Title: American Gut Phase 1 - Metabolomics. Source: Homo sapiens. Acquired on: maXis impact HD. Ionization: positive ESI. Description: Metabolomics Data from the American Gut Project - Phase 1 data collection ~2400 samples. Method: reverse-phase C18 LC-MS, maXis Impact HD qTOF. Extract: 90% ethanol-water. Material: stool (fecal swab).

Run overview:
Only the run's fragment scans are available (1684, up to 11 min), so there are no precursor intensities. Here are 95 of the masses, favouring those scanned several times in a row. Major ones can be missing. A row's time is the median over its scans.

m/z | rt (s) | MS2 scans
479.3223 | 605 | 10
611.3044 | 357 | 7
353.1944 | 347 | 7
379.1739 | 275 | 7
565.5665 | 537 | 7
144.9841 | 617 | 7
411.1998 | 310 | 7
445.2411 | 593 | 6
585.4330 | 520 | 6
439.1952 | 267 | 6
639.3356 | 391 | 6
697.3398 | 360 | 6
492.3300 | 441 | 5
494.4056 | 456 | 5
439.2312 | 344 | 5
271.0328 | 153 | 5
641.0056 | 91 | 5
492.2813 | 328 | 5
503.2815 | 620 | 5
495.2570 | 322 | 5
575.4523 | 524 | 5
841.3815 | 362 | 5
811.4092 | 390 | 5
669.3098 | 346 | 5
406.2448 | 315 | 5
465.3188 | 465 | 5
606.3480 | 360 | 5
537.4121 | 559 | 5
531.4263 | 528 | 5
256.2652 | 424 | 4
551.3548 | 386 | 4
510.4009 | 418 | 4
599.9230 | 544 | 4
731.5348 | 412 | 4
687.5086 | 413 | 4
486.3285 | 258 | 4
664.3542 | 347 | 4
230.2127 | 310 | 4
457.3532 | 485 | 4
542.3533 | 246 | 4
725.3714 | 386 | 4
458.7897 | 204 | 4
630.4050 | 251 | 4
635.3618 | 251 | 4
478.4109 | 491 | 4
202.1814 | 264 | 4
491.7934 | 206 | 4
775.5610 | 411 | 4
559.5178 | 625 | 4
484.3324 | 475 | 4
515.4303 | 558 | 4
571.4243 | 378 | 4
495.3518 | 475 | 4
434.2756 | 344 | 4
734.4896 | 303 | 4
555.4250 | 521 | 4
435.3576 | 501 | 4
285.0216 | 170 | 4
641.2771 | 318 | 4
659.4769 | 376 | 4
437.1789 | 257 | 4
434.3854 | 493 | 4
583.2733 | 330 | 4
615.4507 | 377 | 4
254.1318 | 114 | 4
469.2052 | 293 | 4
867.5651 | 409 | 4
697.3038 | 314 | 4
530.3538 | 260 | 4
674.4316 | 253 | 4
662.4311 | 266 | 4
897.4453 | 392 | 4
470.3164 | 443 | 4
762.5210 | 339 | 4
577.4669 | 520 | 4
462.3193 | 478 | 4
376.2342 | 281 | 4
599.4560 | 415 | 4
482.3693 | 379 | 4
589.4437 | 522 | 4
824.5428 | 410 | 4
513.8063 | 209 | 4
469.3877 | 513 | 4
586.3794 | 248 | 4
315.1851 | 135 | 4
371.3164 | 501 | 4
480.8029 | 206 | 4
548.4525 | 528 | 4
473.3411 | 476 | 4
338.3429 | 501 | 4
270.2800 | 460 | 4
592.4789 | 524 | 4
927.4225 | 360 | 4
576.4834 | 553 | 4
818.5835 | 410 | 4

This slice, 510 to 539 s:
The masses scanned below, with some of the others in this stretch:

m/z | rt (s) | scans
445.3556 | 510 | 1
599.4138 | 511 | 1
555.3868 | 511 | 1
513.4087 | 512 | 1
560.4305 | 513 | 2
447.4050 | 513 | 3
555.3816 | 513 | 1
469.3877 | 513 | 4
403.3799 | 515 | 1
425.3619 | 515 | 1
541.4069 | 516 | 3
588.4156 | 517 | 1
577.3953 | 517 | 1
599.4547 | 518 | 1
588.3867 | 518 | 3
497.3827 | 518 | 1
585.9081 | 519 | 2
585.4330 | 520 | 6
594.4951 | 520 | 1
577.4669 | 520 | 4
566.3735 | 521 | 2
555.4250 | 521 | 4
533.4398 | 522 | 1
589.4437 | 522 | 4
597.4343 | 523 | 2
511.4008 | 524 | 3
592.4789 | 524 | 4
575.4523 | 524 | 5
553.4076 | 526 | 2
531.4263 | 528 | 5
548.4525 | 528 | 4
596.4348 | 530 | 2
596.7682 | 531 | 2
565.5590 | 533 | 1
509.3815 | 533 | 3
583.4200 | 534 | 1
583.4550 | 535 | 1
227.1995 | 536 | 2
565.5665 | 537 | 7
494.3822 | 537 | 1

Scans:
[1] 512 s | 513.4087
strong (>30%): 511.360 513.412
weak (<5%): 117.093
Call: Tentative composition C28H58NaO6+. This ion alone may not settle the call.

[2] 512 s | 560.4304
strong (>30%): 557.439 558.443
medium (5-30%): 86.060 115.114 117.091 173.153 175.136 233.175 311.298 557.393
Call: By mass alone: 86.060 C4H8NO+.

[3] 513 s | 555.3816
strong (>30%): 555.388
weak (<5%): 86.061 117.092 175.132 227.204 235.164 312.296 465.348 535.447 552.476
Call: By mass alone: 117.092 C6H13O2+.

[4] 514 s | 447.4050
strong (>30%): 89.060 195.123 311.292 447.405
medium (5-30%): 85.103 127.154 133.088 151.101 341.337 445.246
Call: Likely formula C26H54O5 ([M+H]+, ion C26H55O5+). This scan alone may not settle the call. (p = 0.77).
Peak assignments: 195.123 C8H19O5+; 447.405 precursor
Candidates for C26H54O5 [M+H]+, with the chance of each: 2-[2-[2-(2-octadecoxyethoxy)ethoxy]ethoxy]ethanol, CCCCCCCCCCCCCCCCCCOCCOCCOCCOCCO, p=0.28; 1-[2-[2-[2-(2-hexoxyethoxy)ethoxy]ethoxy]ethoxy]dodecane, CCCCCCCCCCCCOCCOCCOCCOCCOCCCCCC, p=0.05; 1-[2-[2-[2-(2-octoxyethoxy)ethoxy]ethoxy]ethoxy]decane, CCCCCCCCCCOCCOCCOCCOCCOCCCCCCCC, p=0.04; 1-[2-[2-[2-(2-pentoxyethoxy)ethoxy]ethoxy]ethoxy]tridecane, CCCCCCCCCCCCCOCCOCCOCCOCCOCCCCC, p=0.03; 2-[2-[2-[2-(2-heptylundecoxy)ethoxy]ethoxy]ethoxy]ethanol, CCCCCCCCCC(CCCCCCC)COCCOCCOCCOCCO, p=0.03; not listed, p=0.57

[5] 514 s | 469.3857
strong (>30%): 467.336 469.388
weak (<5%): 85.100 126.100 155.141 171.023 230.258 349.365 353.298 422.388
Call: Comes out with scan 4, and together they fit one molecule, C26H54O5, as [M+H]+ there and [M+Na]+ here. The ion is then C26H54NaO5+.

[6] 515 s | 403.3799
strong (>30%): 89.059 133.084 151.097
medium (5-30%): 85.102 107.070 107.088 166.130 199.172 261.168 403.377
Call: Likely formula C24H50O4 ([M+H]+, ion C24H51O4+). This scan alone may not settle the call. (p = 0.90).
Peak assignments: 85.102 C6H13+; 107.070 C4H11O3+; 151.097 C6H15O4+; 403.377 precursor
Candidates for C24H50O4 [M+H]+, with the chance of each: 2-[2-(2-octadecoxyethoxy)ethoxy]ethanol, CCCCCCCCCCCCCCCCCCOCCOCCOCCO, p=0.35; not listed, p=0.65

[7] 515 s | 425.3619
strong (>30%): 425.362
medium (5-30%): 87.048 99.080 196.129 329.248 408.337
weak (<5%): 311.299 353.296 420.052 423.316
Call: Appears at about the same time as scan 6, and together they fit one molecule, C24H50O4, as [M+H]+ there and [M+Na]+ here. From this scan alone: Tentative composition C26H49O4+. This scan alone may not settle the call.

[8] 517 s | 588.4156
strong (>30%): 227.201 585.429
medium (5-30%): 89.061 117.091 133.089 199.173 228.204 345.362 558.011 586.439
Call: By mass alone: 117.091 C6H13O2+.

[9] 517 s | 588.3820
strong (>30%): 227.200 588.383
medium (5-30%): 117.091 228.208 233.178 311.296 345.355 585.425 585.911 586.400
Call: By mass alone: 117.091 C6H13O2+.

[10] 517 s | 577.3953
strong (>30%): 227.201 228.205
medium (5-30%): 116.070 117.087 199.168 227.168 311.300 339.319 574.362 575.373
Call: Tentative composition C30H57O10+. (p = 0.84).
Peak assignments: 199.168 C12H23O2+; 227.201 C14H27O2+
Candidates for C30H56O10 [M+H]+, with the chance of each: CCCCCCCCCCCC(CC(=O)OC(=O)CC(O)CCCCCCC)OC1OC(CO)C(O)C(O)C1O, p=0.20; CCCCCCCCCCCC(O)CC(=O)OC(CCCCCCC)CC(=O)OC1OC(CO)C(O)C(O)C1O, p=0.17; C=C(C)C(=O)OCCOCCOCCOCCOCCOCCOCCOC(=O)CCCCCCCCCCC, p=0.09; CCCCCCCCCCCC(CC(=O)OC(CCCCCCC)CC(=O)O)OC1OC(CO)C(O)C(O)C1O, p=0.09; not listed, p=0.45

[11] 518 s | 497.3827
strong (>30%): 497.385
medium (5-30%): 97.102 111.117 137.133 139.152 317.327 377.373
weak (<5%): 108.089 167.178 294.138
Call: By mass alone: 111.117 C8H15+.

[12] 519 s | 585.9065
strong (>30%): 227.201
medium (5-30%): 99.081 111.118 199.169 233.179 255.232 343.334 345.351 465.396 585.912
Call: By mass alone: 111.118 C8H15+, 99.081 C6H11O+.

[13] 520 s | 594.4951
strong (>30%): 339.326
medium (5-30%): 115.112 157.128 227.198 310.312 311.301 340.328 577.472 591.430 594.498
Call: Tentative composition C32H68NO8+. This ion alone may not settle the call. Some main peaks are unassigned, so the spectrum may be mixed.

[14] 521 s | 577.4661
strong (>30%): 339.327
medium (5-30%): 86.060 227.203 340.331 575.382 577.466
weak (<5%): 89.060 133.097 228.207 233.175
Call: Tentative composition C32H65O8+. This scan alone may not settle the call.

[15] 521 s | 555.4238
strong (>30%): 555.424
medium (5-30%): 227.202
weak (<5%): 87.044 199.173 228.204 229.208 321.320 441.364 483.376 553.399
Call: Composition C30H60NaO7+; not identified further. This scan alone may not settle the call.

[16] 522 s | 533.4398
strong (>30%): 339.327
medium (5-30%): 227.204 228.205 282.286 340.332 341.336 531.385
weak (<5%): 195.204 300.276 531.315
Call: Likely formula C30H60O7 ([M+H]+, ion C30H61O7+). This scan alone may not settle the call. (p = 0.90).
Peak assignments: 339.327 C22H43O2+
Candidates for C30H60O7 [M+H]+, with the chance of each: CCCCCCCCCCCCCCCCCCCC(=O)OCCOCCOCCOCCOCCO (in silico), p=0.16; not listed, p=0.84

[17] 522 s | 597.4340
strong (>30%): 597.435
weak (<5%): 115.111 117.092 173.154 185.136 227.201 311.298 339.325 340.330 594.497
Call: Tentative composition C32H62NaO8+. This ion alone may not settle the call. (p = 0.74).
Peak assignments: 115.111 C7H15O+; 173.154 C10H21O2+; 227.201 C14H27O2+; 339.325 C22H43O2+; 597.435 precursor

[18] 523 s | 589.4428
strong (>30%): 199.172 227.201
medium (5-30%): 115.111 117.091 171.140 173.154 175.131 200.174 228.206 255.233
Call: Tentative composition C36H61O6+. This scan alone may not settle the call. (p = 0.78).
Peak assignments: 115.111 C7H15O+; 117.091 C6H13O2+; 227.201 C14H27O2+; 255.233 C16H31O2+

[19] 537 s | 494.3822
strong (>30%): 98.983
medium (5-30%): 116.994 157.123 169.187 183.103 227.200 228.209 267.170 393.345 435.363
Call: By mass alone: 157.123 C9H17O2+.

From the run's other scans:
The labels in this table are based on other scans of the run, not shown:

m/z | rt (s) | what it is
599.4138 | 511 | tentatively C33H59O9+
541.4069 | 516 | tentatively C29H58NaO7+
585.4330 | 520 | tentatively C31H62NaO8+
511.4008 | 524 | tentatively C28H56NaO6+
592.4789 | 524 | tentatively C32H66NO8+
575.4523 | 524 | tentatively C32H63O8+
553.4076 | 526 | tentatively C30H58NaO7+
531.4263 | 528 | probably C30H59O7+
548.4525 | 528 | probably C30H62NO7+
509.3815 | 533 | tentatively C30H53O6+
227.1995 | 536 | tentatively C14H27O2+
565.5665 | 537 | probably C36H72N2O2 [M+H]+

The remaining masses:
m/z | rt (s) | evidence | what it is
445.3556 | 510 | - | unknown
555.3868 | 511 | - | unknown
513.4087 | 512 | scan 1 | tentatively C28H58NaO6+
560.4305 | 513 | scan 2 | unknown
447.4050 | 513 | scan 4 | probably C26H54O5 [M+H]+
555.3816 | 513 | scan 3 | unknown
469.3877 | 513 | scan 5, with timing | probably [M+Na]+ of the molecule that gives 447.4050 (C26H54O5)
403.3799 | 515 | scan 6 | probably C24H50O4 [M+H]+
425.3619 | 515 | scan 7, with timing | tentatively C26H49O4+, though it may just be [M+Na]+ of the molecule that gives 403.3799 (C24H50O4)
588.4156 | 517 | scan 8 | unknown
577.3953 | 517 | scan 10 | tentatively C30H57O10+
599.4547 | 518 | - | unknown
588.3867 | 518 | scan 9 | unknown
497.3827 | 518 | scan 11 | unknown
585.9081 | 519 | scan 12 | unknown
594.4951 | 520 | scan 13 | tentatively C32H68NO8+ (the spectrum may be mixed)
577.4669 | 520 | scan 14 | tentatively C32H65O8+
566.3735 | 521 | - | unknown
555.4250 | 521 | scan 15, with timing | probably [M+Na]+ of the molecule that gives 533.4398 (C30H60O7)
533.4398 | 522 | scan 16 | probably C30H60O7 [M+H]+
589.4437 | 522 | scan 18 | tentatively C36H61O6+
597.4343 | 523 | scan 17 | tentatively C32H62NaO8+
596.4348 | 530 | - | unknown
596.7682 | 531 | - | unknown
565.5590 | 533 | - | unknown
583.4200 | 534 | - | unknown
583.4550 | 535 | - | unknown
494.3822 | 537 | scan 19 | unknown

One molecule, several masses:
- At 513 s, 2 masses probably come from one molecule, C26H54O5: 447.4050 [M+H]+ and 469.3877 [M+Na]+.
- At 522 s, 2 masses probably come from one molecule, C30H60O7: 533.4398 [M+H]+ and 555.4250 [M+Na]+.